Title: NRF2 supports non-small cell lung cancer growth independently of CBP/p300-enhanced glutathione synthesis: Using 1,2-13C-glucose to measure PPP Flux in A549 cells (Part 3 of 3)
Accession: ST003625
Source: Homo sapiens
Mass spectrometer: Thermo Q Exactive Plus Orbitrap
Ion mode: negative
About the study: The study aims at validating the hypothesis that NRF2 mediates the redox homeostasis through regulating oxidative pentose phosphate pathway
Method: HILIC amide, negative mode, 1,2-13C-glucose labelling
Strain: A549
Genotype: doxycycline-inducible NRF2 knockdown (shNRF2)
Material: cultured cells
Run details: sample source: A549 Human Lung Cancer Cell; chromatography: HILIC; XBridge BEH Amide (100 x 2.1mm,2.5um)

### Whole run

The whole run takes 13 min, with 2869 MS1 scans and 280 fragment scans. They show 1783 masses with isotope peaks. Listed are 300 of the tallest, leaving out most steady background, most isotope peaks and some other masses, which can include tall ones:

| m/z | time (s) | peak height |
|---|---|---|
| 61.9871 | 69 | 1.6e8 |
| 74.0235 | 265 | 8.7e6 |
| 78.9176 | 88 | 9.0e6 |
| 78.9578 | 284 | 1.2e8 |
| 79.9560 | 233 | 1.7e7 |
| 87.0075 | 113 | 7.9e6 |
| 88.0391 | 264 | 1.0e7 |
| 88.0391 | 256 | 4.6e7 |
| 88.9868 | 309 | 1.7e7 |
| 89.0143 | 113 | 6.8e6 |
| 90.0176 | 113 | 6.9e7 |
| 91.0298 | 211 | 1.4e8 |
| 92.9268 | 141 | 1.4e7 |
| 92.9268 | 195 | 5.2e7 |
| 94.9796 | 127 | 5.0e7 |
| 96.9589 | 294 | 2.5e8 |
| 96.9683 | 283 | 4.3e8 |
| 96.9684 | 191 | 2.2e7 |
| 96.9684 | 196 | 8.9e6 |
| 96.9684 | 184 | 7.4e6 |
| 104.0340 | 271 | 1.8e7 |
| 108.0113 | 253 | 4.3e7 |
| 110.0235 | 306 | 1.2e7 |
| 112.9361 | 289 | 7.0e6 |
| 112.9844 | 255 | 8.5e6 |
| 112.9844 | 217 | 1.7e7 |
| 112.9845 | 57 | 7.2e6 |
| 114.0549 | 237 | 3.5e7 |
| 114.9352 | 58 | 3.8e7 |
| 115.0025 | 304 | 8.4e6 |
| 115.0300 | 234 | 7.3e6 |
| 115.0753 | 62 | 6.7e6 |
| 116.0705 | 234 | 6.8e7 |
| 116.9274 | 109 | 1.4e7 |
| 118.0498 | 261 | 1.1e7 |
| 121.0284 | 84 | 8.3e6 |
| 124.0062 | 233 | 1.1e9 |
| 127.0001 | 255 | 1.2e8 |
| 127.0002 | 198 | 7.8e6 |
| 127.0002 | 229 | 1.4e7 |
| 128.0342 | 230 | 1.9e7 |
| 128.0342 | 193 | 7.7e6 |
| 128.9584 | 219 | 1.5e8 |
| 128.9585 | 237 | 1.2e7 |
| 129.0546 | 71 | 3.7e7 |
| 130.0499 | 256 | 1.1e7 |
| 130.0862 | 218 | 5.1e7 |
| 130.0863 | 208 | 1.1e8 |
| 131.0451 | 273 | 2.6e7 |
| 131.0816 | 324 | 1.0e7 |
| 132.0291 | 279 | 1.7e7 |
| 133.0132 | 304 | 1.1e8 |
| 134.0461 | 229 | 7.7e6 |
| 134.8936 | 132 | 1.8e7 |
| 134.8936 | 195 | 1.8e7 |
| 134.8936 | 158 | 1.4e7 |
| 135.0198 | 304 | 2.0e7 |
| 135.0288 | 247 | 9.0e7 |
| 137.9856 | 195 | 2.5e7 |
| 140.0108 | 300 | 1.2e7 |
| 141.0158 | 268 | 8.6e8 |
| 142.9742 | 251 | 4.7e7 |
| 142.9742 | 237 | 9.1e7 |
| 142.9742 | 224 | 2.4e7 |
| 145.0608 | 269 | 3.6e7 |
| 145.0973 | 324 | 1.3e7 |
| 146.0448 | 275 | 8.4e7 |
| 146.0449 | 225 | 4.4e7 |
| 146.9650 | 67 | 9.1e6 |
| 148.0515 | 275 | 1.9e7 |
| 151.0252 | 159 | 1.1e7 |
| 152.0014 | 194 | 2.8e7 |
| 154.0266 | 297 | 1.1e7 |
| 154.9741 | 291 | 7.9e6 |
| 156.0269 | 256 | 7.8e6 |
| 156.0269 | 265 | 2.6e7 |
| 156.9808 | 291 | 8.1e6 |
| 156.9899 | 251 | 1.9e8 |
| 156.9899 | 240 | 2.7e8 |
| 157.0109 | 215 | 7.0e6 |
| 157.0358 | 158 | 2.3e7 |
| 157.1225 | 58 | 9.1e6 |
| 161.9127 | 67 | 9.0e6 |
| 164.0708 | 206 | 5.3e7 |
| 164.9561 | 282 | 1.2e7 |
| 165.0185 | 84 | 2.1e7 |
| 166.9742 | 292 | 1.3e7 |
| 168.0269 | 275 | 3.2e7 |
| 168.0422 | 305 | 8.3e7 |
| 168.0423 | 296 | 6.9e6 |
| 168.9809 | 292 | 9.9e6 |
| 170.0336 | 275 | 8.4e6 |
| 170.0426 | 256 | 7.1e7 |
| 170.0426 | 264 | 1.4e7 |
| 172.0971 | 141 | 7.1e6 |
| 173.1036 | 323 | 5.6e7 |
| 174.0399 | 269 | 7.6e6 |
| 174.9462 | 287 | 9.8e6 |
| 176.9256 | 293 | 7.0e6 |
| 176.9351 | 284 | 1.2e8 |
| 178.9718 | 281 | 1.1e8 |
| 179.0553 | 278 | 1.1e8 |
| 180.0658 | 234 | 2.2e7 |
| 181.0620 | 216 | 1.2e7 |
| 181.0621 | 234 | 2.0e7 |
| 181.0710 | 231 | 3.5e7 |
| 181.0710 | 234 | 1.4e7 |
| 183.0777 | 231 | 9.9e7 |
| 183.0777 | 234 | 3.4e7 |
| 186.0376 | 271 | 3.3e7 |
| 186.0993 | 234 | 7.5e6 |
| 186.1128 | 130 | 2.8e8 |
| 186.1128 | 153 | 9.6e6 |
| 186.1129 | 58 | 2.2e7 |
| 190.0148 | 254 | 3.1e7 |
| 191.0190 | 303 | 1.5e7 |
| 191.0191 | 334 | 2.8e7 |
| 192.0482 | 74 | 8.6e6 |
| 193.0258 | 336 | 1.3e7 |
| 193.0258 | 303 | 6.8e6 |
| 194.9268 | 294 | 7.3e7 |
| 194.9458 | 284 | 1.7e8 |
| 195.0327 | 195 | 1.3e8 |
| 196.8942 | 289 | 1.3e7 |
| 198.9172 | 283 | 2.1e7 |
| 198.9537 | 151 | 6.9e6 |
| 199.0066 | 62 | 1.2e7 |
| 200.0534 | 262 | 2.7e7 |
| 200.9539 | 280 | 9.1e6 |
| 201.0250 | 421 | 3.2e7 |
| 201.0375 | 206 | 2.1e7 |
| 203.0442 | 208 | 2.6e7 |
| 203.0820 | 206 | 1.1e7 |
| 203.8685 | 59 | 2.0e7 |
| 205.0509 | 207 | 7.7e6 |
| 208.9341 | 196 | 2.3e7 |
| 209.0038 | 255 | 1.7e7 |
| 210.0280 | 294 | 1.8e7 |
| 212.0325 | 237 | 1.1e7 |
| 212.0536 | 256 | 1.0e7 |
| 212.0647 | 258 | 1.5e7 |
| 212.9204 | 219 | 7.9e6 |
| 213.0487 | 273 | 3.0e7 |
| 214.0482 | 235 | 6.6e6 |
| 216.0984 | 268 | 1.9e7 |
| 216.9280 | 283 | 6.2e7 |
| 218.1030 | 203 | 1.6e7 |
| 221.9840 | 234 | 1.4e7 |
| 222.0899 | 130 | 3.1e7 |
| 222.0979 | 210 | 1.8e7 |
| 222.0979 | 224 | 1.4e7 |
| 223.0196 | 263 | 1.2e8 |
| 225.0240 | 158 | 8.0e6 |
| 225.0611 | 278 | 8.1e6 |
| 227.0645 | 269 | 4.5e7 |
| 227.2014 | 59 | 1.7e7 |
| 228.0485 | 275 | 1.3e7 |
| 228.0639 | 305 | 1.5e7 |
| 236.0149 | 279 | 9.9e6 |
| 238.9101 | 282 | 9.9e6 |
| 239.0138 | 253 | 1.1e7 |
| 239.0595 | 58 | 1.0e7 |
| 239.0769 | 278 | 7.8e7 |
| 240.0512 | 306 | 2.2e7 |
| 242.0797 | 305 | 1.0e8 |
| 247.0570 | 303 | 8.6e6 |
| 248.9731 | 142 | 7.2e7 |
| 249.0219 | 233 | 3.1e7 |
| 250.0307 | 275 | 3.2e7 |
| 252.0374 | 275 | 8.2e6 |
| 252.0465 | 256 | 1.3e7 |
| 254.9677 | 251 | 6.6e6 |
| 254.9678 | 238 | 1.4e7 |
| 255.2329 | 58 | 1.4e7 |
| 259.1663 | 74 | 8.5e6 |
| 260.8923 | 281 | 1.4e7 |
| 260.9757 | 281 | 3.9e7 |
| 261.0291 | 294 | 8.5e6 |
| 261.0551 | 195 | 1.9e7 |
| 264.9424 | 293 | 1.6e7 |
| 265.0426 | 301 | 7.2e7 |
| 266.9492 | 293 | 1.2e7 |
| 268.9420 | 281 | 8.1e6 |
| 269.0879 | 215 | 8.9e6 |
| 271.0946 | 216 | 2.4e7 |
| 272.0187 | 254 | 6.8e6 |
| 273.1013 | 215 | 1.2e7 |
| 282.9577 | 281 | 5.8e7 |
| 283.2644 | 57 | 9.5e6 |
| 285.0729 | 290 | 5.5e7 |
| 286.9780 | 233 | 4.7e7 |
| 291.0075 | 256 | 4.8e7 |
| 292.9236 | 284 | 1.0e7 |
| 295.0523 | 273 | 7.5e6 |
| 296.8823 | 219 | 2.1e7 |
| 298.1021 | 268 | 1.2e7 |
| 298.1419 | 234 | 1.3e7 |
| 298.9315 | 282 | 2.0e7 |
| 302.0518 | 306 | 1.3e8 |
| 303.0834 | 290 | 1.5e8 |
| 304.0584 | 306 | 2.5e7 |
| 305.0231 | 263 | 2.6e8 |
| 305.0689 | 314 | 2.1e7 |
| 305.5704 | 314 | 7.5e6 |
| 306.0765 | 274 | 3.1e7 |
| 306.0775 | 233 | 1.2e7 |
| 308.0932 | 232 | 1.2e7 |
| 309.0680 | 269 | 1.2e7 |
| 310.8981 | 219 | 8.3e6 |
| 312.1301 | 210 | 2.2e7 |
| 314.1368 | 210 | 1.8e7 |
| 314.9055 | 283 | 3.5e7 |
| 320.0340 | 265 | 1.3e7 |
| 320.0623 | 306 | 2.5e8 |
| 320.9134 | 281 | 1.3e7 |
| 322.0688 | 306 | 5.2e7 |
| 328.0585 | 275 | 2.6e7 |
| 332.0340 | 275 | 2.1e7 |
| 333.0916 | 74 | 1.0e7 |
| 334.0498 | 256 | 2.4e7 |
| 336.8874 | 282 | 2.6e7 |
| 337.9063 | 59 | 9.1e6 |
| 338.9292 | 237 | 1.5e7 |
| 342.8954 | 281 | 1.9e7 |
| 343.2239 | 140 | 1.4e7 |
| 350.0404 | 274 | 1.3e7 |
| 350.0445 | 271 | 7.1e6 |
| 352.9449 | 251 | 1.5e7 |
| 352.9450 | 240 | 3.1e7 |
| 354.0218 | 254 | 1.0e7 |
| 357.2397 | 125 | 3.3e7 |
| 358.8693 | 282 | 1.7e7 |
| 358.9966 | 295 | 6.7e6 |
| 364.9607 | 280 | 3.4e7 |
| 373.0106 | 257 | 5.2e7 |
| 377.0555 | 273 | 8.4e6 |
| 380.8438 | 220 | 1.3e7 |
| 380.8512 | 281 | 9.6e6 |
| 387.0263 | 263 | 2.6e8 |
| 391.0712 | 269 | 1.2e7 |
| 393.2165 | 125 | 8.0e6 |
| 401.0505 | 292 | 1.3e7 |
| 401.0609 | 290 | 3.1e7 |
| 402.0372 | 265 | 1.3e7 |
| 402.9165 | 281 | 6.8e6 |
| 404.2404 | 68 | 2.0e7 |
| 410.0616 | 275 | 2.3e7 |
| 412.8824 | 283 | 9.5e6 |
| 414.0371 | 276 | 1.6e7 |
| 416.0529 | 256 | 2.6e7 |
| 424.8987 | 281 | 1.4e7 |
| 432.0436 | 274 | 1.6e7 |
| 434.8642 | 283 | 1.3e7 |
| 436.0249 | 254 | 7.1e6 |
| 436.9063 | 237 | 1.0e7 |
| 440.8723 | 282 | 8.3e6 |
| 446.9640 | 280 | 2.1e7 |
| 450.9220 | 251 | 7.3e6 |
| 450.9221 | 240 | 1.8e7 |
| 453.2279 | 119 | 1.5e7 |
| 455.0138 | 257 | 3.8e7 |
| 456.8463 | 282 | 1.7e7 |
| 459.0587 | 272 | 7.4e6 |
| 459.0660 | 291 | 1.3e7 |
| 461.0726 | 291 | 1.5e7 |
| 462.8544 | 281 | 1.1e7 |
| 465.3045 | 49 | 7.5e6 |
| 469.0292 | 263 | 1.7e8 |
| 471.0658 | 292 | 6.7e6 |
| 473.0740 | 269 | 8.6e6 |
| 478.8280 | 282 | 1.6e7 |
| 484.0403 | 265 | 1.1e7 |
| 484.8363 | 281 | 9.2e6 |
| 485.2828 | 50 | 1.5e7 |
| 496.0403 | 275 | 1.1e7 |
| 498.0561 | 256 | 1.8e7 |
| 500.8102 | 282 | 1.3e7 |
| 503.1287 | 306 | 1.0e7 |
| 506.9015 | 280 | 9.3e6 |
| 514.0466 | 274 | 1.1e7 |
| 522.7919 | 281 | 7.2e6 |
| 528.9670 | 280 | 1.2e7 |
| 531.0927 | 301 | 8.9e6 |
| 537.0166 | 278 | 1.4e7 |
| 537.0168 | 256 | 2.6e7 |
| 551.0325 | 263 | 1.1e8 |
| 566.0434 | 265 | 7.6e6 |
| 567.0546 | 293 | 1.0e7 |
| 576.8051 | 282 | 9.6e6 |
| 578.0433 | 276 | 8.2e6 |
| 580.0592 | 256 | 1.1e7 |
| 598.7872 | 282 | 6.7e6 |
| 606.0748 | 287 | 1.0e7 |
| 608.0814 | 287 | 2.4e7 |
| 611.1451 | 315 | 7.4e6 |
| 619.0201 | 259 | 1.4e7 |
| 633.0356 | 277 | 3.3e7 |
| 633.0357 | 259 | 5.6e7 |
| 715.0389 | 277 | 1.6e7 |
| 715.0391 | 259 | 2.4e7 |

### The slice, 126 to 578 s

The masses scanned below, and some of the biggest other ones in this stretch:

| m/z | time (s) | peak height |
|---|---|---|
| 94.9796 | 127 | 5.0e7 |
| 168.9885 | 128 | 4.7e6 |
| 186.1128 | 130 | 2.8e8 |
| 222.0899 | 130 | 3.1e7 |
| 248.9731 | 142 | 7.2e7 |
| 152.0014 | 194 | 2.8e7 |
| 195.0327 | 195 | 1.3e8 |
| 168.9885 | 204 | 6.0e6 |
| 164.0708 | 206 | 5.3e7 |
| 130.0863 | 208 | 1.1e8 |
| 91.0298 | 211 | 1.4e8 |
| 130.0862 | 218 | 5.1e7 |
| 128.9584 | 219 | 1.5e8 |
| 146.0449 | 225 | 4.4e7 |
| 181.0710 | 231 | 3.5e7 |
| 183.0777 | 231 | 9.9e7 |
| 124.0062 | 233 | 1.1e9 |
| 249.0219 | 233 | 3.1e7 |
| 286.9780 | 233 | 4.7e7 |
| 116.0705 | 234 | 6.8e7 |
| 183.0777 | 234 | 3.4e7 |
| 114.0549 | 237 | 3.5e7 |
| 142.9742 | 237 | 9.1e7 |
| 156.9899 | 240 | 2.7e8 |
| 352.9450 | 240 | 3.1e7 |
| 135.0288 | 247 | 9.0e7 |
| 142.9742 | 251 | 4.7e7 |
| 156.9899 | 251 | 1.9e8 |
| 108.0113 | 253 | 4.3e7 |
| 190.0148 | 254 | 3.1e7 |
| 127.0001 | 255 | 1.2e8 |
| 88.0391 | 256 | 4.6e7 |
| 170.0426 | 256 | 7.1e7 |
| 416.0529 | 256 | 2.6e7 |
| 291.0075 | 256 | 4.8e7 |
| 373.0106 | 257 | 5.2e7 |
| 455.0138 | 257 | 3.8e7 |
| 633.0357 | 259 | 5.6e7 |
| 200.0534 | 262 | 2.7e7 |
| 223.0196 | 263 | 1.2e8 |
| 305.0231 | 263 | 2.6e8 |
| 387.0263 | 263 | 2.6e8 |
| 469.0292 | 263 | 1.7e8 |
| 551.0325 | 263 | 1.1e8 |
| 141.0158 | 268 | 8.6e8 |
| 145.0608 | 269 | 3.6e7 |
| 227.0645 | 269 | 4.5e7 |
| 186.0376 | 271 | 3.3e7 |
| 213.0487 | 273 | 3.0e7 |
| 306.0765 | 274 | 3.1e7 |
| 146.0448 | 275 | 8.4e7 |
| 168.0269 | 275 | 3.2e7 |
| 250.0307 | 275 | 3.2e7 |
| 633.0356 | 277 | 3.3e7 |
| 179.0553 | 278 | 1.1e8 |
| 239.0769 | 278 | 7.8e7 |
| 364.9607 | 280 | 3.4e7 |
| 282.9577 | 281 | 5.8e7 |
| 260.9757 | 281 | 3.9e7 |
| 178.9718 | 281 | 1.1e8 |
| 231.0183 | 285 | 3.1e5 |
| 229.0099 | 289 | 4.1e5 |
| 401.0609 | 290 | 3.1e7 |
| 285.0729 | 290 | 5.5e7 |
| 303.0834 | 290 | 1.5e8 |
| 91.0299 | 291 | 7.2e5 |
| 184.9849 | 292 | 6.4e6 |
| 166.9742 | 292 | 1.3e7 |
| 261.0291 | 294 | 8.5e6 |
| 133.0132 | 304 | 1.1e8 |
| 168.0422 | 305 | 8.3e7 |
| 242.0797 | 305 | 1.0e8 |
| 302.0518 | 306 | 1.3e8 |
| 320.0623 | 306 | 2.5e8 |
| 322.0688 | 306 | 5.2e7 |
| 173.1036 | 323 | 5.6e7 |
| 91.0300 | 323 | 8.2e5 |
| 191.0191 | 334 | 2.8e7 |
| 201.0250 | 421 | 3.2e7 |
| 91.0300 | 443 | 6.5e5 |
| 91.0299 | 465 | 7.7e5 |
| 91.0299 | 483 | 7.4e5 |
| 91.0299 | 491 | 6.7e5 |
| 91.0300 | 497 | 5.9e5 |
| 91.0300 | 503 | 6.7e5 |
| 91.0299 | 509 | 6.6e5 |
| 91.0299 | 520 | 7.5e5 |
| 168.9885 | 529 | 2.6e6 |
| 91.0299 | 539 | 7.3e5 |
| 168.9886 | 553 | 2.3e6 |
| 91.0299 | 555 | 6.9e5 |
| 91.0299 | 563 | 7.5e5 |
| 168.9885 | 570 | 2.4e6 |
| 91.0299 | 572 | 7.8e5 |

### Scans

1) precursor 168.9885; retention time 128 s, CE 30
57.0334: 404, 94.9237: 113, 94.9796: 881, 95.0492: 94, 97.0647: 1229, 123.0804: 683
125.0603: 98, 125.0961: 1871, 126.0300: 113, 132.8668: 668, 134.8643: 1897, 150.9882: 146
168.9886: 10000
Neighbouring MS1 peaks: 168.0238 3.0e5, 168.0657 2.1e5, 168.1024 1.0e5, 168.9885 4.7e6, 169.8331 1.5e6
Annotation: Likely inorganic or metal-containing ion. This scan alone may not settle the call. Estimated probability 0.78.

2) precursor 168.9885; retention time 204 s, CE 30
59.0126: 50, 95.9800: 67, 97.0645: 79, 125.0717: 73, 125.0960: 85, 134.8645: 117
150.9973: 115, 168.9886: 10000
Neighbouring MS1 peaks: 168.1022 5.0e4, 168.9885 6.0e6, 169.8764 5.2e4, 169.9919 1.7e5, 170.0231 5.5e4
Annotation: Likely inorganic or metal-containing ion. This scan alone may not settle the call. Estimated probability 0.78.

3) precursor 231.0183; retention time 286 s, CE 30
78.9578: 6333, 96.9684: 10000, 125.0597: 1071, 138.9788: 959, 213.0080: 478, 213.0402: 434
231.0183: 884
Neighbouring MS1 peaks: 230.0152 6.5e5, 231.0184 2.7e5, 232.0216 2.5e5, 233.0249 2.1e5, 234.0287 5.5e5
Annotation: Likely inorganic or metal-containing ion. Estimated probability 0.80.

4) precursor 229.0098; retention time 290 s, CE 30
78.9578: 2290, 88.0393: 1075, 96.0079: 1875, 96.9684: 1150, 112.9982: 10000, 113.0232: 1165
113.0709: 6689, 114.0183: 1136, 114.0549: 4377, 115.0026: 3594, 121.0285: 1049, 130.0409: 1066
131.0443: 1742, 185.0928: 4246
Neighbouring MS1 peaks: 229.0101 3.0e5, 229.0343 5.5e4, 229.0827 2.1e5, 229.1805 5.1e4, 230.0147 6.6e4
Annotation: Ion formula probably C8H3F6O-. This spectrum alone may not be enough to confirm it. Much of the strong signal is not assigned to this ion. The spectrum may be mixed.

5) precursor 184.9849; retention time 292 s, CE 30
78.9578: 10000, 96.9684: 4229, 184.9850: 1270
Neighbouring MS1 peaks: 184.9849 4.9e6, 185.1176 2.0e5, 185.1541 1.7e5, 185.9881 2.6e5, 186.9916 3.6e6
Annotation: [M-H]- of C3H7O7P; best candidate, uncertain: 3-phosphoglyceric acid, O=C(O)C(O)COP(=O)(O)O. Estimated probability 0.59.
Structure candidates for C3H7O7P [M-H]-, most likely first: 3-phosphoglyceric acid, O=C(O)C(O)COP(=O)(O)O: 59%; 2-phosphoglyceric acid, O=C(O)C(CO)OP(=O)(O)O: 22%; phosphono 2,3-dihydroxypropanoate, O=C(OP(=O)(O)O)C(O)CO: 3%; something else: 16%
Peak assignments: 78.9578 O3P-; 96.9684 H2O4P- loss of C3H4O3; 184.9850 precursor

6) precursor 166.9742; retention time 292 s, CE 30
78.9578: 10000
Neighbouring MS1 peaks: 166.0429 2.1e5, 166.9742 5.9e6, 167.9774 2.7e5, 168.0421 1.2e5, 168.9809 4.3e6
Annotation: Ion formula probably C3H4O6P-. This ion alone may not settle the call. Estimated probability 0.66.
Peak assignments: 78.9578 O3P- loss of C3H4O3

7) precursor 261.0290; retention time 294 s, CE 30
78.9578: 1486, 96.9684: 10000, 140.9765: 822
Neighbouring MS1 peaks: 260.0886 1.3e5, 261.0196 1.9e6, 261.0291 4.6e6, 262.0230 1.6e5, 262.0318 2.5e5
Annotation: Likely inorganic or metal-containing ion. Estimated probability 0.80.

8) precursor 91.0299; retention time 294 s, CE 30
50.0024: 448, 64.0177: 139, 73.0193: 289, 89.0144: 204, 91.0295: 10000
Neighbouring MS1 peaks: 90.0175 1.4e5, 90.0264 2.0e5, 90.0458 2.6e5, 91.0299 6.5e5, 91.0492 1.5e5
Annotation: Ion formula probably C5H3N2-. This scan alone may not settle the call. Estimated probability 0.90.
Structure candidates for C5H4N2 [M-H]-, most likely first: Pyrrole-2-carbonitrile, N#Cc1ccc[nH]1: 22%; 1H-pyrrole-3-carbonitrile, N#Cc1cc[nH]c1: 7%; something else: 71%
Peak assignments: 50.0024 C3N- loss of C2H3N; 64.0177 C4H2N- loss of HCN; 91.0295 precursor

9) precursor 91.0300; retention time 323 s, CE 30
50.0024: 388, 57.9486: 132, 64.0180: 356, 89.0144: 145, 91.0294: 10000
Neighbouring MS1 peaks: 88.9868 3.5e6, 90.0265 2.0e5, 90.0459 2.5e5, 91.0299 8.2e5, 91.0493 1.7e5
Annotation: Likely formula C5H4N2 ([M-H]-, ion C5H3N2-). Estimated probability 0.73.
Structure candidates for C5H4N2 [M-H]-, most likely first: Pyrrole-2-carbonitrile, N#Cc1ccc[nH]1: 35%; 1H-pyrrole-3-carbonitrile, N#Cc1cc[nH]c1: 9%; 5-azabicyclo[2.1.0]pent-1-ene-2-carbonitrile, N#CC1=C2NC2C1: 4%; something else: 52%
Peak assignments: 50.0024 C3N- loss of C2H3N; 64.0180 C4H2N- loss of HCN; 91.0294 precursor

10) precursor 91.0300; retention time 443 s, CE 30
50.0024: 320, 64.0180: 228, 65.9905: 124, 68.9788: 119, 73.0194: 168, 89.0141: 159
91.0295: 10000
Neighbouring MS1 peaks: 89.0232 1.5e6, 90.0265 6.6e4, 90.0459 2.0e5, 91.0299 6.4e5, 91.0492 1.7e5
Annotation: Ion formula probably C5H3N2-.

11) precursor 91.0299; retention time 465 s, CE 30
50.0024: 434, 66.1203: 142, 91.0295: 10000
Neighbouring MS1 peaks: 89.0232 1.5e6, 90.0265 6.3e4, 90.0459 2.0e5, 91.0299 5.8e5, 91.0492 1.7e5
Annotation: Likely formula C5H4N2 ([M-H]-, ion C5H3N2-). This scan alone may not settle the call. Estimated probability 0.91.
Structure candidates for C5H4N2 [M-H]-, most likely first: Pyrrole-2-carbonitrile, N#Cc1ccc[nH]1: 34%; 1H-pyrrole-3-carbonitrile, N#Cc1cc[nH]c1: 7%; pent-2-enedinitrile, N#CC=CCC#N: 3%; something else: 56%
Peak assignments: 50.0024 C3N- loss of C2H3N; 91.0295 precursor

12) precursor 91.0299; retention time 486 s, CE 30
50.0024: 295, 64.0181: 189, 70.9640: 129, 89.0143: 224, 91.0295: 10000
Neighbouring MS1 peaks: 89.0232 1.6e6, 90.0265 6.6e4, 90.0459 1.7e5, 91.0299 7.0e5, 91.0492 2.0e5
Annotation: Likely formula C5H4N2 ([M-H]-, ion C5H3N2-). Estimated probability 0.72.
Structure candidates for C5H4N2 [M-H]-, most likely first: Pyrrole-2-carbonitrile, N#Cc1ccc[nH]1: 25%; 1H-pyrrole-3-carbonitrile, N#Cc1cc[nH]c1: 8%; something else: 67%
Peak assignments: 50.0024 C3N- loss of C2H3N; 64.0181 C4H2N- loss of HCN; 91.0295 precursor

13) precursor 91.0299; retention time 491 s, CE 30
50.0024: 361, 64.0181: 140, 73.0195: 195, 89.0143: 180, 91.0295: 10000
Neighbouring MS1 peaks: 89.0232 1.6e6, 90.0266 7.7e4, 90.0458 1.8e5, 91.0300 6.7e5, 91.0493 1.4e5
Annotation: Ion formula probably C5H3N2-. Estimated probability 0.68.
Structure candidates for C5H4N2 [M-H]-, most likely first: Pyrrole-2-carbonitrile, N#Cc1ccc[nH]1: 26%; pent-2-enedinitrile, N#CC=CCC#N: 6%; 1H-pyrrole-3-carbonitrile, N#Cc1cc[nH]c1: 5%; something else: 63%
Peak assignments: 50.0024 C3N- loss of C2H3N; 64.0181 C4H2N- loss of HCN; 91.0295 precursor

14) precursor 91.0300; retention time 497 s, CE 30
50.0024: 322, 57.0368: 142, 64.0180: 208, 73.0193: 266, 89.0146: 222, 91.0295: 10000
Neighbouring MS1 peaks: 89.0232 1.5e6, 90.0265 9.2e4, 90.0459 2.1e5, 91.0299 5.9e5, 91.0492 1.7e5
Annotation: Ion formula C5H3N2-; adduct and structure open. This scan alone may not settle the call.

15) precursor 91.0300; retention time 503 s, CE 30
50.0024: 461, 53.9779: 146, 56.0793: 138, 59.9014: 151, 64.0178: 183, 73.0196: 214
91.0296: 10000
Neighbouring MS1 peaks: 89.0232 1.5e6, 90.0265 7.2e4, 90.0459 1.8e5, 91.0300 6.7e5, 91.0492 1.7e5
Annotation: Ion formula C5H3N2-; adduct and structure open. This scan alone may not settle the call.

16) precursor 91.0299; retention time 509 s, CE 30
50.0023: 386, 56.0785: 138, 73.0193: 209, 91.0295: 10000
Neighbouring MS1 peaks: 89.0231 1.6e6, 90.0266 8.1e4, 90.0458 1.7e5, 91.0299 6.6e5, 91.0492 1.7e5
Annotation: Likely formula C5H4N2 ([M-H]-, ion C5H3N2-). This scan alone may not settle the call. Estimated probability 0.92.
Structure candidates for C5H4N2 [M-H]-, most likely first: Pyrrole-2-carbonitrile, N#Cc1ccc[nH]1: 31%; 1H-pyrrole-3-carbonitrile, N#Cc1cc[nH]c1: 5%; pent-2-enedinitrile, N#CC=CCC#N: 3%; something else: 61%
Peak assignments: 50.0023 C3N- loss of C2H3N; 91.0295 precursor

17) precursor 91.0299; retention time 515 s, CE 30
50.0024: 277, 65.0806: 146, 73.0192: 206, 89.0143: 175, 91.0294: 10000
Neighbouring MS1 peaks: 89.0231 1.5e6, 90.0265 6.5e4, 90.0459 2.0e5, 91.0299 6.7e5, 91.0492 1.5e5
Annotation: Ion formula probably C5H3N2-. This scan alone may not settle the call.

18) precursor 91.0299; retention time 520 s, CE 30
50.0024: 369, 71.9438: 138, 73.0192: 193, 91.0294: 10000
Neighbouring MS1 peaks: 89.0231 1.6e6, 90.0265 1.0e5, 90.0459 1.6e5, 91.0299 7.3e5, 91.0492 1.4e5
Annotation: Likely formula C5H4N2 ([M-H]-, ion C5H3N2-). This scan alone may not settle the call. Estimated probability 0.92.
Structure candidates for C5H4N2 [M-H]-, most likely first: Pyrrole-2-carbonitrile, N#Cc1ccc[nH]1: 31%; 1H-pyrrole-3-carbonitrile, N#Cc1cc[nH]c1: 5%; pent-2-enedinitrile, N#CC=CCC#N: 3%; something else: 61%
Peak assignments: 50.0024 C3N- loss of C2H3N; 91.0294 precursor

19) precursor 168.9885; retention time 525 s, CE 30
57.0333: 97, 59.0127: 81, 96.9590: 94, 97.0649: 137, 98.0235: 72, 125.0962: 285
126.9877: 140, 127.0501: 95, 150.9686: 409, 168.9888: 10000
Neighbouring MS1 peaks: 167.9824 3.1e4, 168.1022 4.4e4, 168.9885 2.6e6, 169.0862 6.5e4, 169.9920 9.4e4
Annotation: Likely inorganic or metal-containing ion. This scan alone may not settle the call. Estimated probability 0.78.

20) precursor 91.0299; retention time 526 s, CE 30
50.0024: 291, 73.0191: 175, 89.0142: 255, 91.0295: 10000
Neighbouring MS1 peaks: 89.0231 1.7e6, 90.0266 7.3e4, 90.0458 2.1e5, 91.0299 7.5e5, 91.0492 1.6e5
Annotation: Ion formula probably C5H3N2-. This scan alone may not settle the call.

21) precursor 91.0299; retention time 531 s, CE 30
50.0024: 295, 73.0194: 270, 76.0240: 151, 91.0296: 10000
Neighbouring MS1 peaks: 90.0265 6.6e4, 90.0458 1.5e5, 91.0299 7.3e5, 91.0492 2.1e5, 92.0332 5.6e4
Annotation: Ion formula C5H3N2-; adduct and structure open. This scan alone may not settle the call.

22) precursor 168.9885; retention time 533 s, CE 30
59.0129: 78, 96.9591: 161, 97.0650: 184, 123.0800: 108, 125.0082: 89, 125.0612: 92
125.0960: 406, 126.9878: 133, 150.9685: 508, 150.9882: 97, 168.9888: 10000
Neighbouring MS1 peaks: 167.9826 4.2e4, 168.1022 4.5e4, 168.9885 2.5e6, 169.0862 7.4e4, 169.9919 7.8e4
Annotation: Likely inorganic or metal-containing ion. This scan alone may not settle the call. Estimated probability 0.78.

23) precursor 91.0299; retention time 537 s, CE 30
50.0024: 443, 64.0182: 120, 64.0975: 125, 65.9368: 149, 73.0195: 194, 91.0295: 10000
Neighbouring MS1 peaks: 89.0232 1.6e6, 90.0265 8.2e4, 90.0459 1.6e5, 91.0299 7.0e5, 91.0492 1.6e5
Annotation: Likely formula C5H4N2 ([M-H]-, ion C5H3N2-). This scan alone may not settle the call. Estimated probability 0.92.
Structure candidates for C5H4N2 [M-H]-, most likely first: Pyrrole-2-carbonitrile, N#Cc1ccc[nH]1: 31%; 1H-pyrrole-3-carbonitrile, N#Cc1cc[nH]c1: 5%; pent-2-enedinitrile, N#CC=CCC#N: 3%; something else: 61%
Peak assignments: 50.0024 C3N- loss of C2H3N; 64.0182 C4H2N- loss of HCN; 91.0295 precursor

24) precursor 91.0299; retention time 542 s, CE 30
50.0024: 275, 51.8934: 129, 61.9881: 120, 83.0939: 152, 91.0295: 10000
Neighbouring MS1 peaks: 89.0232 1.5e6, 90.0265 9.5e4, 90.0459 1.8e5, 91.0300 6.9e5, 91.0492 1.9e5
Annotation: Ion formula C5H3N2-; adduct and structure open. This scan alone may not settle the call.

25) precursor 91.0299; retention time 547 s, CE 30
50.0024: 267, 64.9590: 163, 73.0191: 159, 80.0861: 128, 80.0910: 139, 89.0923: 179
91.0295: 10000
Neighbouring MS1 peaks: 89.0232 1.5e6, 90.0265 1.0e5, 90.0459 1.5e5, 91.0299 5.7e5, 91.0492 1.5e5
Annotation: Ion formula probably C5H3N2-. This scan alone may not settle the call.

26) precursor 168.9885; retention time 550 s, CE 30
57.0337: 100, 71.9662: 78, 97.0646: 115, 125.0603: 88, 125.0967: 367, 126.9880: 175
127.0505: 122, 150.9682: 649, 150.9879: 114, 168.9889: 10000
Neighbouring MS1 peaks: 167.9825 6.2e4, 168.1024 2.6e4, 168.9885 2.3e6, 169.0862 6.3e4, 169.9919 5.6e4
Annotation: Likely inorganic or metal-containing ion. This scan alone may not settle the call. Estimated probability 0.78.

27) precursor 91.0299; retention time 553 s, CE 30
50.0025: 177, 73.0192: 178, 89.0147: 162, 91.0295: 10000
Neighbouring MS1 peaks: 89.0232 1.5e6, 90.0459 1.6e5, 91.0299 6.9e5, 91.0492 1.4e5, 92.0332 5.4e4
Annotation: Ion formula probably C5H3N2-. This scan alone may not settle the call.

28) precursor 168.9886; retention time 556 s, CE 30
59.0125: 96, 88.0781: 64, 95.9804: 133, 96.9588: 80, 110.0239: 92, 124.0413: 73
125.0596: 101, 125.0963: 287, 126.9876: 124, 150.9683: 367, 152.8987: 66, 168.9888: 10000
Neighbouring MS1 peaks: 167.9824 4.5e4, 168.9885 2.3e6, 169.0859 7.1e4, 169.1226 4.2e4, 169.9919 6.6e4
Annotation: Likely inorganic or metal-containing ion. This scan alone may not settle the call. Estimated probability 0.78.

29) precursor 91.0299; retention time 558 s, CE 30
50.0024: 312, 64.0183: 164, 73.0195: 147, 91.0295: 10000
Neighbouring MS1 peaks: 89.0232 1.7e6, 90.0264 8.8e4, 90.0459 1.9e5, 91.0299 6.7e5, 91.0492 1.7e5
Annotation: Likely formula C5H4N2 ([M-H]-, ion C5H3N2-). This scan alone may not settle the call. Estimated probability 0.88.
Structure candidates for C5H4N2 [M-H]-, most likely first: Pyrrole-2-carbonitrile, N#Cc1ccc[nH]1: 21%; 1H-pyrrole-3-carbonitrile, N#Cc1cc[nH]c1: 9%; something else: 70%
Peak assignments: 50.0024 C3N- loss of C2H3N; 64.0183 C4H2N- loss of HCN; 91.0295 precursor

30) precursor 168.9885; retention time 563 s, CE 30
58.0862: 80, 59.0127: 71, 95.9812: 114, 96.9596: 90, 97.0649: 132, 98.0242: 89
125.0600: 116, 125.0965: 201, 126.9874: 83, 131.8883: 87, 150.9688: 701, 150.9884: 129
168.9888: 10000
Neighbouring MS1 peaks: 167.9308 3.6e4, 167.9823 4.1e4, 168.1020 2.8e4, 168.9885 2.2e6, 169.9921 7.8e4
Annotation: Likely inorganic or metal-containing ion. This scan alone may not settle the call. Estimated probability 0.78.

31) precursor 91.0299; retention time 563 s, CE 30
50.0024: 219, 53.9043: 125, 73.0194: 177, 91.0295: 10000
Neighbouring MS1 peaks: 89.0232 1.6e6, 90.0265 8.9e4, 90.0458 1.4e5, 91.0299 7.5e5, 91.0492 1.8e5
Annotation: Ion formula C5H3N2-; adduct and structure open. This scan alone may not settle the call.

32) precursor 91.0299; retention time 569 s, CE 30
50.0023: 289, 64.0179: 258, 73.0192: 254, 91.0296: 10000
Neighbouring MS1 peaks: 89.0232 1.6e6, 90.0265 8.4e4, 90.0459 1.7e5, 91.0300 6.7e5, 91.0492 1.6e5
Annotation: Likely formula C5H4N2 ([M-H]-, ion C5H3N2-). This scan alone may not settle the call. Estimated probability 0.92.
Structure candidates for C5H4N2 [M-H]-, most likely first: Pyrrole-2-carbonitrile, N#Cc1ccc[nH]1: 31%; 1H-pyrrole-3-carbonitrile, N#Cc1cc[nH]c1: 5%; pent-2-enedinitrile, N#CC=CCC#N: 3%; something else: 61%
Peak assignments: 50.0023 C3N- loss of C2H3N; 64.0179 C4H2N- loss of HCN; 91.0296 precursor

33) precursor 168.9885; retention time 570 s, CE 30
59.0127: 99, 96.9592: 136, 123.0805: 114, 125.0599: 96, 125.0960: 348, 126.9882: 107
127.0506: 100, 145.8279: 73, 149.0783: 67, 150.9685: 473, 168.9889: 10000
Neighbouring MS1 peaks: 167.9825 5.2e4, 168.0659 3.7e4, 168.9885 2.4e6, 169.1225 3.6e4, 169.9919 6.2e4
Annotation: Likely inorganic or metal-containing ion. This scan alone may not settle the call. Estimated probability 0.78.

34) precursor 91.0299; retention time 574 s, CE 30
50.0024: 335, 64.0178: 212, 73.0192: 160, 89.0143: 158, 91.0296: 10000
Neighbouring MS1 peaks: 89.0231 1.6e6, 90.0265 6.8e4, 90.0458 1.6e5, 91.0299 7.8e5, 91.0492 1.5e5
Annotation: Ion formula probably C5H3N2-. Estimated probability 0.68.
Structure candidates for C5H4N2 [M-H]-, most likely first: Pyrrole-2-carbonitrile, N#Cc1ccc[nH]1: 26%; pent-2-enedinitrile, N#CC=CCC#N: 6%; 1H-pyrrole-3-carbonitrile, N#Cc1cc[nH]c1: 5%; something else: 63%
Peak assignments: 50.0024 C3N- loss of C2H3N; 64.0178 C4H2N- loss of HCN; 91.0296 precursor

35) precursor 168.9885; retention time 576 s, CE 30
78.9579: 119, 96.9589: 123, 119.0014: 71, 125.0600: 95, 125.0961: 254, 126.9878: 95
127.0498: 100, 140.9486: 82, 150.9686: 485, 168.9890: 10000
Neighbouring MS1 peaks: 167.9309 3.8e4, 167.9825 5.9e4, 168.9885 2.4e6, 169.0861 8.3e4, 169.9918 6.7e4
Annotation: Likely inorganic or metal-containing ion. This scan alone may not settle the call. Estimated probability 0.78.

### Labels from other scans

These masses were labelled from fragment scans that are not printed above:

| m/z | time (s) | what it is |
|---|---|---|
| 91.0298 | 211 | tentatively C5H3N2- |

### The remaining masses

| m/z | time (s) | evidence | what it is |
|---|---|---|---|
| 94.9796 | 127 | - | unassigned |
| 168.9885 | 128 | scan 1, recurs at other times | probably an inorganic or metal-containing ion (perhaps background, or a peak's tail) |
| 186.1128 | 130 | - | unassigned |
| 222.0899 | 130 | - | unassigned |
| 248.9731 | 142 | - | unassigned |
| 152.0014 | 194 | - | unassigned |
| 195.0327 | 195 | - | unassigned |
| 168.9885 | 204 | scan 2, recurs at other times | probably an inorganic or metal-containing ion (perhaps background, or a peak's tail) |
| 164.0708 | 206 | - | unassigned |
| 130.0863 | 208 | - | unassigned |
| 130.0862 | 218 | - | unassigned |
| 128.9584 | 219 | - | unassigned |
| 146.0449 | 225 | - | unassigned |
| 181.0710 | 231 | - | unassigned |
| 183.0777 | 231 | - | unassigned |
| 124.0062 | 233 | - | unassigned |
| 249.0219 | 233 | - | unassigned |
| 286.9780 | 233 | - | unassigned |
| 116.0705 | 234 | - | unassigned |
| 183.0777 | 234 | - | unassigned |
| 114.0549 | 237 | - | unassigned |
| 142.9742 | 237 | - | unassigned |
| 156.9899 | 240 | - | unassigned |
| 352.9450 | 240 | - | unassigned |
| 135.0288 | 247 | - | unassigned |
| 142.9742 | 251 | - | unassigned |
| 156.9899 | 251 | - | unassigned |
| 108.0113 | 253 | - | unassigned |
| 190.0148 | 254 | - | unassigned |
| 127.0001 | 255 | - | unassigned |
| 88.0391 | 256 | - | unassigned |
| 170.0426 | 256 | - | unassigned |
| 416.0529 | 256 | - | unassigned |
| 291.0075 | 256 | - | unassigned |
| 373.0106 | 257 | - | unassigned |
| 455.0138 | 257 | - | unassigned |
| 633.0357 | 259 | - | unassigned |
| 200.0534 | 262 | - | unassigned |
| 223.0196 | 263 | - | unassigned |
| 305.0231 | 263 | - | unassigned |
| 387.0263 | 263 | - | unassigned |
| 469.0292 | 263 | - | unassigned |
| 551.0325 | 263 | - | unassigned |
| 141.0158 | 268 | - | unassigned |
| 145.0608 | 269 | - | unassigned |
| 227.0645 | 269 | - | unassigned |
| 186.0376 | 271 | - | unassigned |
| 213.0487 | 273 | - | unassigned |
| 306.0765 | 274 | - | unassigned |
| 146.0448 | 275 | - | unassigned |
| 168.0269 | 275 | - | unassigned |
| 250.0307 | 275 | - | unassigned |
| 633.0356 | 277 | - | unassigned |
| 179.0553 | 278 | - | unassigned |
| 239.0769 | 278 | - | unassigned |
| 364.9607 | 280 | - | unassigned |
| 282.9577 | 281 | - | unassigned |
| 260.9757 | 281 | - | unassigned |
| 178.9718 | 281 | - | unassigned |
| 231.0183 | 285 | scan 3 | probably an inorganic or metal-containing ion |
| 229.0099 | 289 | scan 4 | tentatively C8H3F6O- (the spectrum may be mixed) |
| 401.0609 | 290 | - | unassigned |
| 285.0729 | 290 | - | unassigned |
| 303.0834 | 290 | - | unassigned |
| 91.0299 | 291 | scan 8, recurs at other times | tentatively C5H3N2- (perhaps background, or a peak's tail) |
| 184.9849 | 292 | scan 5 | tentatively 3-phosphoglyceric acid, C3H7O7P [M-H]- |
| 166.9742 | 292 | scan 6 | tentatively C3H4O6P- |
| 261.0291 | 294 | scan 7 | probably an inorganic or metal-containing ion |
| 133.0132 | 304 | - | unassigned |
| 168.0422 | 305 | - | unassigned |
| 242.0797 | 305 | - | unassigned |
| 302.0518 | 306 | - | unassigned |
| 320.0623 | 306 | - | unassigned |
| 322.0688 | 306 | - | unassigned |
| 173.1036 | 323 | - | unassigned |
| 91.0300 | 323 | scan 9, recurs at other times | probably C5H4N2 [M-H]- (perhaps background, or a peak's tail) |
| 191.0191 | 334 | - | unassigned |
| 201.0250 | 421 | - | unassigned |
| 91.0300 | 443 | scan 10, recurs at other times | tentatively C5H3N2- (perhaps background, or a peak's tail) |
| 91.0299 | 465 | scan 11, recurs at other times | probably C5H4N2 [M-H]- (perhaps background, or a peak's tail) |
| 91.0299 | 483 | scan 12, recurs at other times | probably C5H4N2 [M-H]- (perhaps background, or a peak's tail) |
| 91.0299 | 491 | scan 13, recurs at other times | tentatively C5H3N2- (perhaps background, or a peak's tail) |
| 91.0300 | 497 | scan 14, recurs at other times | probably C5H3N2- (perhaps background, or a peak's tail) |
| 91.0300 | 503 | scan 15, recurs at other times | probably C5H3N2- (perhaps background, or a peak's tail) |
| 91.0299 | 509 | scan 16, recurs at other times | probably C5H4N2 [M-H]- (perhaps background, or a peak's tail) |
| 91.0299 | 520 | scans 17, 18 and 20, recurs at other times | probably C5H4N2 [M-H]- (perhaps background, or a peak's tail) |
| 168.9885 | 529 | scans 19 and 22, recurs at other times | probably an inorganic or metal-containing ion (perhaps background, or a peak's tail) |
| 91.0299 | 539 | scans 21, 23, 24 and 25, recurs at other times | probably C5H4N2 [M-H]- (perhaps background, or a peak's tail) |
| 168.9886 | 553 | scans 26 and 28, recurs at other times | probably an inorganic or metal-containing ion (perhaps background, or a peak's tail) |
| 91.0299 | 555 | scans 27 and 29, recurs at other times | probably C5H4N2 [M-H]- (perhaps background, or a peak's tail) |
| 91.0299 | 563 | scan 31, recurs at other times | probably C5H3N2- (perhaps background, or a peak's tail) |
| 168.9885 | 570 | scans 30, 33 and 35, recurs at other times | probably an inorganic or metal-containing ion (perhaps background, or a peak's tail) |
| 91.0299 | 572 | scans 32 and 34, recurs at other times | probably C5H4N2 [M-H]- (perhaps background, or a peak's tail) |